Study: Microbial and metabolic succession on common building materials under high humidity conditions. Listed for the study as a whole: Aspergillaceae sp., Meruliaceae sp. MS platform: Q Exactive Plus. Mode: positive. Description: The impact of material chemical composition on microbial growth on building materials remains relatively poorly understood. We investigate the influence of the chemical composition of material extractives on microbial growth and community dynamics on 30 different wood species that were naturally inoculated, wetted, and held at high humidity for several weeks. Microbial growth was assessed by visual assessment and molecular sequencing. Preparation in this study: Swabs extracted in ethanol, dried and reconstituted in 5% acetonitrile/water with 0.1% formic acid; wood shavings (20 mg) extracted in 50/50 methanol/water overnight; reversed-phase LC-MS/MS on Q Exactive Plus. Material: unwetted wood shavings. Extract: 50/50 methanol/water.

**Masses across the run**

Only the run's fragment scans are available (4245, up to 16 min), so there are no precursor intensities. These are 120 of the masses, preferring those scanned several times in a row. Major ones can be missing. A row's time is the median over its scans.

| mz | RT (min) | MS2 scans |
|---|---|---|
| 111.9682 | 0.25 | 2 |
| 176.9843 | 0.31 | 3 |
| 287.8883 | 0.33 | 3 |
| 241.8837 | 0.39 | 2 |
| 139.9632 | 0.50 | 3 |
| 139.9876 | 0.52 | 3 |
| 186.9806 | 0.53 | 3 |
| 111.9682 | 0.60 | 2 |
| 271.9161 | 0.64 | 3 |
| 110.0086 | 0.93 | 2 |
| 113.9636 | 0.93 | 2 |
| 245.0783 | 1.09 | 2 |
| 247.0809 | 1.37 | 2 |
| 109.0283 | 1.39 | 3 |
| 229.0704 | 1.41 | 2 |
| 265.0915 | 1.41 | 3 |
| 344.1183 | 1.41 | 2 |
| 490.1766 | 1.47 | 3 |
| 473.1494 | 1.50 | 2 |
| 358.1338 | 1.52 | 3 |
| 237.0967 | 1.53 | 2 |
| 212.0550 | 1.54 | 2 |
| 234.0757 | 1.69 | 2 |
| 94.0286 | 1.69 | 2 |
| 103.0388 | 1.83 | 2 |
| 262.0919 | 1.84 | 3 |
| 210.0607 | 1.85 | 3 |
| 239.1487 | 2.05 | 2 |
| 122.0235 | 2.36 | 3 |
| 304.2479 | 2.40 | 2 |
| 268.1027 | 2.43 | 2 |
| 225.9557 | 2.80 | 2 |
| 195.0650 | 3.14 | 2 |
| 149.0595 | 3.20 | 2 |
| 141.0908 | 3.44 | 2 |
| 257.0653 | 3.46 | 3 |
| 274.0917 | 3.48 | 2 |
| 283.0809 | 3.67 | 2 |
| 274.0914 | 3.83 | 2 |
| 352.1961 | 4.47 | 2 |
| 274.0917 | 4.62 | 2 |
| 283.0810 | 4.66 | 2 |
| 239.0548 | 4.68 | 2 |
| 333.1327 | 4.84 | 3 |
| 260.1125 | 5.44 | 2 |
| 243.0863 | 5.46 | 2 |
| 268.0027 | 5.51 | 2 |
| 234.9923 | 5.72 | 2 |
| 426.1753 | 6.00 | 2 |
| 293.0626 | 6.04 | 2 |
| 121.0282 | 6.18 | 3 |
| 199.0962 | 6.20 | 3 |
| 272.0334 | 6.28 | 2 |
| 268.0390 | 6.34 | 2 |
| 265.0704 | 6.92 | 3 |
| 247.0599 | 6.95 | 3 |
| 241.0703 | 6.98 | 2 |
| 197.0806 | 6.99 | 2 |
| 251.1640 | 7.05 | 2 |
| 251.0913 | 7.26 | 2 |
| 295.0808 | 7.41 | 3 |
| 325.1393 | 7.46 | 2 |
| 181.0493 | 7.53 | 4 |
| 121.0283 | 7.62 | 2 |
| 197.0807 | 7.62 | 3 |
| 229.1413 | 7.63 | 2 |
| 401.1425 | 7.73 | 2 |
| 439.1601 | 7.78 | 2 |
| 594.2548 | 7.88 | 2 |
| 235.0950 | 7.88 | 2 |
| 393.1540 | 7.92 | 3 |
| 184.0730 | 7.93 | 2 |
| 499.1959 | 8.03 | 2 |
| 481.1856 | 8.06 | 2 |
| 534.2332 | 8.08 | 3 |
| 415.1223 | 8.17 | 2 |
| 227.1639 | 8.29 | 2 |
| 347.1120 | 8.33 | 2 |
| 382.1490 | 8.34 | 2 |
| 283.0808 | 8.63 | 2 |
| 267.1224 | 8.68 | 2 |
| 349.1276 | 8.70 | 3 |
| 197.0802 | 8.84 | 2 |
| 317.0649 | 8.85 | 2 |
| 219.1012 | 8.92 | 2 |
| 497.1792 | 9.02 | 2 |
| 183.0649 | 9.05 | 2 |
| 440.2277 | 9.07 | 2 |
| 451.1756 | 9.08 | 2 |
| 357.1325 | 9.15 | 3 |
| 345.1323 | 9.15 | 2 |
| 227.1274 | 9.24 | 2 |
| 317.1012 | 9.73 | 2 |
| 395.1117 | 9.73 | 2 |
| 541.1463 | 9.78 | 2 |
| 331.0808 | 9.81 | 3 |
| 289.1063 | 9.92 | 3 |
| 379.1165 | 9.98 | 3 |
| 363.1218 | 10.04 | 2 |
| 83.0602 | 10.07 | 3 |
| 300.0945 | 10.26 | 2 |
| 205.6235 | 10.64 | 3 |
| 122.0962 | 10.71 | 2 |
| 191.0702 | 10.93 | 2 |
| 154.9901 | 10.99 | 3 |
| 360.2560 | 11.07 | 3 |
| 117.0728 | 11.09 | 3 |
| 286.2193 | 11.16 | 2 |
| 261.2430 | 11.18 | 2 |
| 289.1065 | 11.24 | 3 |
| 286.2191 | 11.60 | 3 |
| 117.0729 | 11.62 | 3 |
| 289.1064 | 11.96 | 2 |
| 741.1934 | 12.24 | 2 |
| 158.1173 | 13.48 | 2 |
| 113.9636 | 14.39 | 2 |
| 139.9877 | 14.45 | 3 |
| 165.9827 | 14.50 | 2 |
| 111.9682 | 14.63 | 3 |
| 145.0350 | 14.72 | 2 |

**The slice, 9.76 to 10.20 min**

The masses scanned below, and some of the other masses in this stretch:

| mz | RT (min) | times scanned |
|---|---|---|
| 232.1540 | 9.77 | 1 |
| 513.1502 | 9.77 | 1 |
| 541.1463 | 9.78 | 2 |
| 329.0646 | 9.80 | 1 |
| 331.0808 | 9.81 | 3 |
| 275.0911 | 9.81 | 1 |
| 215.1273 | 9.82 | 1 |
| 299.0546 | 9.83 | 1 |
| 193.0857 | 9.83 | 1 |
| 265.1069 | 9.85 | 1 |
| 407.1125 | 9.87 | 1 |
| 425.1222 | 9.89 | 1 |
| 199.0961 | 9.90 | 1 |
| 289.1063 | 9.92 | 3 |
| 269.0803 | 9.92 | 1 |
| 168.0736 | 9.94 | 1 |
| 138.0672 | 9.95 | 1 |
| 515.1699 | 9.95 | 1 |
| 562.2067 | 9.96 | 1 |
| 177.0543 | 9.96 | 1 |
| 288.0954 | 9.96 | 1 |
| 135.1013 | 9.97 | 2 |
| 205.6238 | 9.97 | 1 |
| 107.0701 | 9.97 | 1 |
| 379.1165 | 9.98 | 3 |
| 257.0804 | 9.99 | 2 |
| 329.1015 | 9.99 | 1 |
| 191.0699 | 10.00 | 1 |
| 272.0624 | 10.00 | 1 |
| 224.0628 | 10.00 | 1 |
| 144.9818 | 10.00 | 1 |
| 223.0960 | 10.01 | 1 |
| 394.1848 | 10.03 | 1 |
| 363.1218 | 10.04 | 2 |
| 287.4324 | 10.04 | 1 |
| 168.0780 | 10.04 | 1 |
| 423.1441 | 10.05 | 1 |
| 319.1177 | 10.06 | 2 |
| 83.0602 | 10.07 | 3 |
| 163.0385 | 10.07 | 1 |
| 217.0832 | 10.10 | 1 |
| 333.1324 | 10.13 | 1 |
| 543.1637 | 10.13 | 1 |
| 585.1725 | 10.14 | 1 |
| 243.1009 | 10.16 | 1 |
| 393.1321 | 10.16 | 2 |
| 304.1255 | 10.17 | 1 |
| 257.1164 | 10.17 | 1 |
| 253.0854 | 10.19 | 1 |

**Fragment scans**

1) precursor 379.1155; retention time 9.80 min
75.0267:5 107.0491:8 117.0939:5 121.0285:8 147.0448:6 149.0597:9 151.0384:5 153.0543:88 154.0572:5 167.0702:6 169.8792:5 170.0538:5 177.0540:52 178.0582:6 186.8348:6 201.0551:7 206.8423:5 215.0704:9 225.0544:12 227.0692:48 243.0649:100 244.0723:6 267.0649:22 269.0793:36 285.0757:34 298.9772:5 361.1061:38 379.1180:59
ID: Formula candidates: C22H19O6+, score 0.62; C20H20NaO6+, score 0.25. Under C22H19O6+: assigned ions: 361.1061 C22H17O5+, 285.0757 C16H13O5+, 269.0793 C16H13O4+, 267.0649 C16H11O4+, 243.0649 C14H11O4+, 227.0692 C14H11O3+, 225.0544 C14H9O3+, 215.0704 C13H11O3+, 201.0551 C12H9O3+, 177.0540 C10H9O3+, 167.0702 C9H11O3+, 153.0543 C8H9O3+, 151.0384 C8H7O3+, 149.0597 C9H9O2+, 147.0448 C9H7O2+, 121.0285 C7H5O2+, 107.0491 C7H7O+. Precursor loses H2O to 361.1061.

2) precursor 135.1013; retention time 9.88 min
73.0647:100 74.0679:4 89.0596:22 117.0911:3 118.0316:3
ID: Likely 2-(2-Ethoxyethoxy)ethanol, CCOCCOCCO (C6H14O3, [M+H]+).
Ranked candidates for C6H14O3 [M+H]+: 2-(2-Ethoxyethoxy)ethanol, CCOCCOCCO: 0.80 | other: 0.20
Fragment ions: 89.0596 = C4H9O2+ loss of C2H6O | 73.0647 = C4H9O+ from *CCOCC

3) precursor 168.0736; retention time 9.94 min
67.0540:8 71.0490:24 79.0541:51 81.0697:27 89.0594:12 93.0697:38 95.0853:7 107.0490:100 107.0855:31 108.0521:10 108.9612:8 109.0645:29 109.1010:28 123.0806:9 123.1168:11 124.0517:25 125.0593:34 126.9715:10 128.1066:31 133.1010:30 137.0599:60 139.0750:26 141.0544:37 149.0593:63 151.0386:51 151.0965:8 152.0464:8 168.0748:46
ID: Likely formula C9H10O3 ([M+H]+, ion C9H11O3+). What was isolated is the M+1 isotope of that ion.

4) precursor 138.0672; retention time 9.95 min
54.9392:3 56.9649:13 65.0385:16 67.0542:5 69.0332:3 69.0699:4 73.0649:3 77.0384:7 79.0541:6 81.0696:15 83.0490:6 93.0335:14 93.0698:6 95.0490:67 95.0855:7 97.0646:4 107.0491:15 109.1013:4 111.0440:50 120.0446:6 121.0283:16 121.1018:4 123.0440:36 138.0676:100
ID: Small ions: 93.0698 C7H9+, 81.0696 C6H9+, 79.0541 C6H7+, 77.0384 C6H5+, 69.0699 C5H9+, 67.0542 C5H7+, 65.0385 C5H5+.

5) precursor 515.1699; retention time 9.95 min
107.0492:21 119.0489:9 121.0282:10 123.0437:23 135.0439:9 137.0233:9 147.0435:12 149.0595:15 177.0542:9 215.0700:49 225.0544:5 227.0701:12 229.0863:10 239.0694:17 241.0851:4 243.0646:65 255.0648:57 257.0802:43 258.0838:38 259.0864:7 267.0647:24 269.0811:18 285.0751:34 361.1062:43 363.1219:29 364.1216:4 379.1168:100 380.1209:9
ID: Likely formula C30H26O8 ([M+H]+, ion C30H27O8+).
Fragment ions: 379.1168 = C22H19O6+ loss of C8H8O2 | 363.1219 = C22H19O5+ loss of C8H8O3 | 361.1062 = C22H17O5+ loss of C8H10O3 | 285.0751 = C16H13O5+ | 269.0811 = C16H13O4+ | 267.0647 = C16H11O4+ | 257.0802 = C15H13O4+ | 255.0648 = C15H11O4+ | 243.0646 = C14H11O4+ | 239.0694 = C15H11O3+ | 229.0863 = C14H13O3+ | 227.0701 = C14H11O3+ | 225.0544 = C14H9O3+ | 215.0700 = C13H11O3+ | 177.0542 = C10H9O3+ | 149.0595 = C9H9O2+ | 147.0435 = C9H7O2+ | 137.0233 = C7H5O3+ | 135.0439 = C8H7O2+ | 123.0437 = C7H7O2+ | 121.0282 = C7H5O2+ | 119.0489 = C8H7O+ | 107.0492 = C7H7O+

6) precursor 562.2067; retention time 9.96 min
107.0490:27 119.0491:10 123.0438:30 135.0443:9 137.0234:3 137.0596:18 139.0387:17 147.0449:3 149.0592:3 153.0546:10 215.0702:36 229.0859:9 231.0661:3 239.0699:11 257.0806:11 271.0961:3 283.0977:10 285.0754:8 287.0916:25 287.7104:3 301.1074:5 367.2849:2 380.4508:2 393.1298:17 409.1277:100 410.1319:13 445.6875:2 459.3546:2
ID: Ion formula probably C31H32NO9+.
Fragment ions: 409.1277 = C23H21O7+ loss of C8H11NO2 | 301.1074 = C17H17O5+ | 287.0916 = C16H15O5+ | 285.0754 = C16H13O5+ | 283.0977 = C17H15O4+ | 257.0806 = C15H13O4+ | 239.0699 = C15H11O3+ | 229.0859 = C14H13O3+ | 215.0702 = C13H11O3+ | 153.0546 = C8H9O3+ | 139.0387 = C7H7O3+ | 137.0596 = C8H9O2+ | 135.0443 = C8H7O2+ | 123.0438 = C7H7O2+ | 119.0491 = C8H7O+ | 107.0490 = C7H7O+

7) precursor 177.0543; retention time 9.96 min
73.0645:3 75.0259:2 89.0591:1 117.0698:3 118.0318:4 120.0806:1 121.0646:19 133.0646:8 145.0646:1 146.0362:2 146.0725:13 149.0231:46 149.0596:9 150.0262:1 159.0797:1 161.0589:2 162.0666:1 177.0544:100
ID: The ion is C10H9O3+. May be an in-source fragment.
Fragment ions: 177.0544 = precursor | 149.0596 = C9H9O2+ loss of CO | 149.0231 = C8H5O3+ loss of C2H4 | 133.0646 = C9H9O+ loss of CO2 | 121.0646 = C8H9O+ loss of C2O2

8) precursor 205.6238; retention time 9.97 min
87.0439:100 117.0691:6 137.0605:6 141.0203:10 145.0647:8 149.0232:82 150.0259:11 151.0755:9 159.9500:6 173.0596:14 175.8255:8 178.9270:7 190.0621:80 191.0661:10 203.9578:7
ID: Unassigned.

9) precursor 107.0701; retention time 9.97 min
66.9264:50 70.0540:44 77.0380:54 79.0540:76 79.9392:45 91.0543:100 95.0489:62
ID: Likely formula C4H10O3 ([M+H]+, ion C4H11O3+).

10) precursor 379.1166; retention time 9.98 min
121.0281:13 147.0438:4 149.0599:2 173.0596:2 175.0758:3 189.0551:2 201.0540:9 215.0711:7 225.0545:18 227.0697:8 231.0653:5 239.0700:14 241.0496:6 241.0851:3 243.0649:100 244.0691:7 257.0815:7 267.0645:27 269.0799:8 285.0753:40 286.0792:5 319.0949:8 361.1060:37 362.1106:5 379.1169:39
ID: Likely formula C22H18O6 ([M+H]+, ion C22H19O6+).
Fragment ions: 379.1169 = precursor | 361.1060 = C22H17O5+ loss of H2O | 319.0949 = C20H15O4+ loss of C2H4O2 | 285.0753 = C16H13O5+ loss of C6H6O | 269.0799 = C16H13O4+ loss of C6H6O2 | 267.0645 = C16H11O4+ loss of C6H8O2 | 257.0815 = C15H13O4+ loss of C7H6O2 | 243.0649 = C14H11O4+ loss of C8H8O2 | 241.0496 = C14H9O4+ loss of C8H10O2 | 239.0700 = C15H11O3+ loss of C7H8O3 | 231.0653 = C13H11O4+ loss of C9H8O2 | 227.0697 = C14H11O3+ loss of C8H8O3 | 225.0545 = C14H9O3+ loss of C8H10O3 | 215.0711 = C13H11O3+ loss of C9H8O3 | 201.0540 = C12H9O3+ loss of C10H10O3 | 121.0281 = C7H5O2+

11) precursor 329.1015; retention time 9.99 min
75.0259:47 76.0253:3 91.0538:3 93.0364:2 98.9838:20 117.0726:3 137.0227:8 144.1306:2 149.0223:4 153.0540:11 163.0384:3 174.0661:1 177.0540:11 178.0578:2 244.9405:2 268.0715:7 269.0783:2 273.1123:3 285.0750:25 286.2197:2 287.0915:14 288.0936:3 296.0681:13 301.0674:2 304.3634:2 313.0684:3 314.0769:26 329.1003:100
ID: Ion formula probably C18H17O6+.
Ranked candidates for C18H16O6 [M+H]+: 3'-Hydroxy-5,7,4'-trimethoxy-4-phenylcoumarin, COc1cc(OC)c2c(-c3ccc(OC)c(O)c3)cc(=O)oc2c1: 0.06 | 3-(3-hydroxy-4-methoxyphenyl)-5,7-dimethoxychromen-4-one, COc1cc(OC)c2c(=O)c(-c3ccc(OC)c(O)c3)coc2c1: 0.05 | other: 0.89
Fragment ions: 329.1003 = precursor | 314.0769 = C17H14O6+• | 313.0684 = C17H13O6+ loss of CH4 | 296.0681 = C17H12O5+• | 287.0915 = C16H15O5+ loss of C2H2O | 285.0750 = C16H13O5+ loss of C2H4O | 273.1123 = C16H17O4+ loss of C2O2 | 268.0715 = C16H12O4+• | 177.0540 = C10H9O3+ loss of C8H8O3 | 163.0384 = C9H7O3+ loss of C9H10O3 | 153.0540 = C8H9O3+ loss of C10H8O3 | 149.0223 = C8H5O3+ loss of C10H12O3 | 137.0227 = C7H5O3+ loss of C11H12O3 | 91.0538 = C7H7+

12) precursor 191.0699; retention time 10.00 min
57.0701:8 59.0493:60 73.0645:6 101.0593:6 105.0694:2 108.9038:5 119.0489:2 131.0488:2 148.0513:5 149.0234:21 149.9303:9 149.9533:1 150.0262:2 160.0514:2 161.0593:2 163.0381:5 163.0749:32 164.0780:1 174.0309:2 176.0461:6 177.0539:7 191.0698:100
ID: The ion is C11H11O3+.
Fragment ions: 191.0698 = precursor | 177.0539 = C10H9O3+ loss of CH2 | 176.0461 = C10H8O3+• | 163.0749 = C10H11O2+ loss of CO | 163.0381 = C9H7O3+ loss of C2H4 | 161.0593 = C10H9O2+ loss of CH2O | 149.0234 = C8H5O3+ loss of C3H6 | 59.0493 = C3H7O+ loss of C8H4O2

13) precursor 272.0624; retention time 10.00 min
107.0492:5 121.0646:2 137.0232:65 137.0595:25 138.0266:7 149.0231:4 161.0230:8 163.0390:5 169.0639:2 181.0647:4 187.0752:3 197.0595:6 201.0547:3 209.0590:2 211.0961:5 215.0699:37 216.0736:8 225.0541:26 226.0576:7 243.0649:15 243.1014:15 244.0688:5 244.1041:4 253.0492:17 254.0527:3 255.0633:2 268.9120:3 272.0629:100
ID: The ion is C15H11O5+. What was isolated is the M+1 isotope of that ion.

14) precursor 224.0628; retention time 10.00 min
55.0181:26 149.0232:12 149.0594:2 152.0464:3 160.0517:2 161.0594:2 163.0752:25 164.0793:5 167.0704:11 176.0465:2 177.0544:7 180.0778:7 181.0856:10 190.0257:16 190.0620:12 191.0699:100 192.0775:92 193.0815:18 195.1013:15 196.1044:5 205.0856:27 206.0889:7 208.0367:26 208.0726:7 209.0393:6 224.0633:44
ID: The ion is C11H11O5+. What was isolated is the M+1 isotope of that ion.

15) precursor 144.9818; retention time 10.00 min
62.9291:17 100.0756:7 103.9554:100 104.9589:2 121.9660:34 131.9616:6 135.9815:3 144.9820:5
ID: Likely inorganic or metal-containing ion.

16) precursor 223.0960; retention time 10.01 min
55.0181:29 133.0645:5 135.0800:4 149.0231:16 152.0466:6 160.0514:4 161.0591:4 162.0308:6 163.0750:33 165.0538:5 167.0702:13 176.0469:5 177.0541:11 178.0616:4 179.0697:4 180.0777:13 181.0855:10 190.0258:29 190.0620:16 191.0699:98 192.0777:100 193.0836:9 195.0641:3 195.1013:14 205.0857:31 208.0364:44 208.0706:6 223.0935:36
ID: [M+H]+ of C12H14O4; best candidate, uncertain: 3,4,5-trimethoxycinnamic aldehyde, COc1cc(C=CC=O)cc(OC)c1OC. Likely class: Cinnamaldehydes.
Ranked candidates for C12H14O4 [M+H]+: 3,4,5-trimethoxycinnamic aldehyde, COc1cc(C=CC=O)cc(OC)c1OC: 0.69 | Apiole, C=CCc1cc(OC)c2c(c1OC)OCO2: 0.05 | 3-(2,4,5-Trimethoxyphenyl)-2-propenal, COc1cc(OC)c(OC)cc1C=CC=O: 0.05 | other: 0.21
Fragment ions: 223.0935 = precursor | 205.0857 = C12H13O3+ loss of H2O | 195.1013 = C11H15O3+ loss of CO | 192.0777 = C11H12O3+• | 191.0699 = C11H11O3+ loss of CH4O | 190.0620 = C11H10O3+• | 181.0855 = C10H13O3+ loss of C2H2O | 180.0777 = C10H12O3+• | 177.0541 = C10H9O3+ loss of C2H6O | 167.0702 = C9H11O3+ loss of C3H4O | 165.0538 = C9H9O3+ loss of C3H6O | 163.0750 = C10H11O2+ loss of C2H4O2 | 149.0231 = C8H5O3+ loss of C4H10O | 133.0645 = C9H9O+ loss of C3H6O3 | 55.0181 = C3H3O+ loss of C9H12O3

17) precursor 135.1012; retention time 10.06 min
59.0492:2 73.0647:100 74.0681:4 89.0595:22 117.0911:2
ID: Likely 2-(2-Ethoxyethoxy)ethanol, CCOCCOCCO (C6H14O3, [M+H]+).
Ranked candidates for C6H14O3 [M+H]+: 2-(2-Ethoxyethoxy)ethanol, CCOCCOCCO: 0.80 | other: 0.20
Fragment ions: 89.0595 = C4H9O2+ loss of C2H6O | 73.0647 = C4H9O+ from *CCOCC

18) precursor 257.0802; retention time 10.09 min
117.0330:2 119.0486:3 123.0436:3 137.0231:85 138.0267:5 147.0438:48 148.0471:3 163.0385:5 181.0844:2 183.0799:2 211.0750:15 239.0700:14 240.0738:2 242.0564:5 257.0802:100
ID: The ion is C15H13O4+.
Fragment ions: 257.0802 = precursor | 239.0700 = C15H11O3+ loss of H2O | 211.0750 = C14H11O2+ loss of CH2O2 | 163.0385 = C9H7O3+ loss of C6H6O | 147.0438 = C9H7O2+ loss of C6H6O2 | 137.0231 = C7H5O3+ loss of C8H8O

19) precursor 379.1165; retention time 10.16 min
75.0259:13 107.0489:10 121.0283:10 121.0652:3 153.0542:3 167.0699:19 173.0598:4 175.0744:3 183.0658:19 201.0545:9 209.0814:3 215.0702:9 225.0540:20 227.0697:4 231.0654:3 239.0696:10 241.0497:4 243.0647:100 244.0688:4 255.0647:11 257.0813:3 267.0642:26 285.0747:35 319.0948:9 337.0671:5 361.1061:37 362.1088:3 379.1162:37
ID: Likely formula C22H18O6 ([M+H]+, ion C22H19O6+).
Fragment ions: 379.1162 = precursor | 361.1061 = C22H17O5+ loss of H2O | 319.0948 = C20H15O4+ loss of C2H4O2 | 285.0747 = C16H13O5+ loss of C6H6O | 267.0642 = C16H11O4+ loss of C6H8O2 | 255.0647 = C15H11O4+ loss of C7H8O2 | 243.0647 = C14H11O4+ loss of C8H8O2 | 239.0696 = C15H11O3+ loss of C7H8O3 | 225.0540 = C14H9O3+ loss of C8H10O3 | 215.0702 = C13H11O3+ loss of C9H8O3 | 201.0545 = C12H9O3+ loss of C10H10O3 | 183.0658 = C9H11O4+ loss of C13H8O2 | 173.0598 = C11H9O2+ | 167.0699 = C9H11O3+ | 121.0283 = C7H5O2+ | 107.0489 = C7H7O+

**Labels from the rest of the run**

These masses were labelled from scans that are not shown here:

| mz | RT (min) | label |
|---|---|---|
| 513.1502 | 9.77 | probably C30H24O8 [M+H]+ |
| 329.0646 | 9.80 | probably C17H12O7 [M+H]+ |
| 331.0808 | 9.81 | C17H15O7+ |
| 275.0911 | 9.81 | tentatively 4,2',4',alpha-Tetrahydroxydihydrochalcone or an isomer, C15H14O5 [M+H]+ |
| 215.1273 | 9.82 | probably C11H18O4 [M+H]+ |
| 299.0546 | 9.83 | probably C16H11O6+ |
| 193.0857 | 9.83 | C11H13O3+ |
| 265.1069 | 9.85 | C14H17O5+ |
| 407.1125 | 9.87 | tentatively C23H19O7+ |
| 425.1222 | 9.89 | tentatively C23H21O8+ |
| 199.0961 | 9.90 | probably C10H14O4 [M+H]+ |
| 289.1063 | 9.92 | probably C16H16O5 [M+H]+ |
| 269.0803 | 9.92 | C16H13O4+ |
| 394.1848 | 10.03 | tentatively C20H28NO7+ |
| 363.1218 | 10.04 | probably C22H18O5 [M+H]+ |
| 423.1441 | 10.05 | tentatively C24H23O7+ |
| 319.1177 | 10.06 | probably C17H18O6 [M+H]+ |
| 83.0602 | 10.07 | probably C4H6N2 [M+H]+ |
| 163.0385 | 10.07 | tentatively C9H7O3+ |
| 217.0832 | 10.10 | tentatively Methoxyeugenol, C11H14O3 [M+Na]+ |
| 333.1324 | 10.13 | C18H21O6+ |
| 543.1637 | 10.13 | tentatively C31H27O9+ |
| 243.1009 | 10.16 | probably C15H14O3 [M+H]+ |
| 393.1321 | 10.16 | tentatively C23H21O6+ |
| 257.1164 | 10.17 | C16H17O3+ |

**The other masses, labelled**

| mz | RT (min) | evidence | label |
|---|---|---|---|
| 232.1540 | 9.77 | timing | probably [M+NH4]+ of the molecule that gives 215.1273 (C11H18O4) |
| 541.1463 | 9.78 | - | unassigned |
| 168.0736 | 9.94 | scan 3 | perhaps an isotope peak of C9H11O3+ |
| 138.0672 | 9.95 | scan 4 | unassigned |
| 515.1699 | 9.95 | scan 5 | probably C30H26O8 [M+H]+ |
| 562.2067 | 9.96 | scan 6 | tentatively C31H32NO9+ |
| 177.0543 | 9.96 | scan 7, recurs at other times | C10H9O3+ (perhaps background, or a peak's tail) |
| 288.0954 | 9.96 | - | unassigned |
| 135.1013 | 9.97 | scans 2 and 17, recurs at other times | likely 2-(2-Ethoxyethoxy)ethanol, C6H14O3 [M+H]+, usually a lab contaminant (perhaps background, or a peak's tail) |
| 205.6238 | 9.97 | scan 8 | unassigned |
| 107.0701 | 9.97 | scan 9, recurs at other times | probably C4H10O3 [M+H]+ (perhaps background, or a peak's tail) |
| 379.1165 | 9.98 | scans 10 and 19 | probably C22H18O6 [M+H]+ |
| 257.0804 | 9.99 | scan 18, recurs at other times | C15H13O4+ (perhaps background, or a peak's tail) |
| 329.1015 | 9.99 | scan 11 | tentatively C18H17O6+ |
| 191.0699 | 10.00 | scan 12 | C11H11O3+ |
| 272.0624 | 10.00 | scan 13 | perhaps an isotope peak of C15H11O5+ |
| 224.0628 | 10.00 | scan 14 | perhaps an isotope peak of C11H11O5+ |
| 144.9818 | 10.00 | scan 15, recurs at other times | probably an inorganic or metal-containing ion (perhaps background, or a peak's tail) |
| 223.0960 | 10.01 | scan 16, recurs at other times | tentatively 3,4,5-trimethoxycinnamic aldehyde, C12H14O4 [M+H]+ (perhaps background, or a peak's tail) |
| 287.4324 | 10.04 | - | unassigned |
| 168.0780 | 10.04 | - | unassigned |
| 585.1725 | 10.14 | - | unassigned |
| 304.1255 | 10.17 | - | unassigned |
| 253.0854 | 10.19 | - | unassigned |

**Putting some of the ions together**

- At 9.82 min, 2 masses probably come from one molecule, C11H18O4: 215.1273 [M+H]+ and 232.1540 [M+NH4]+.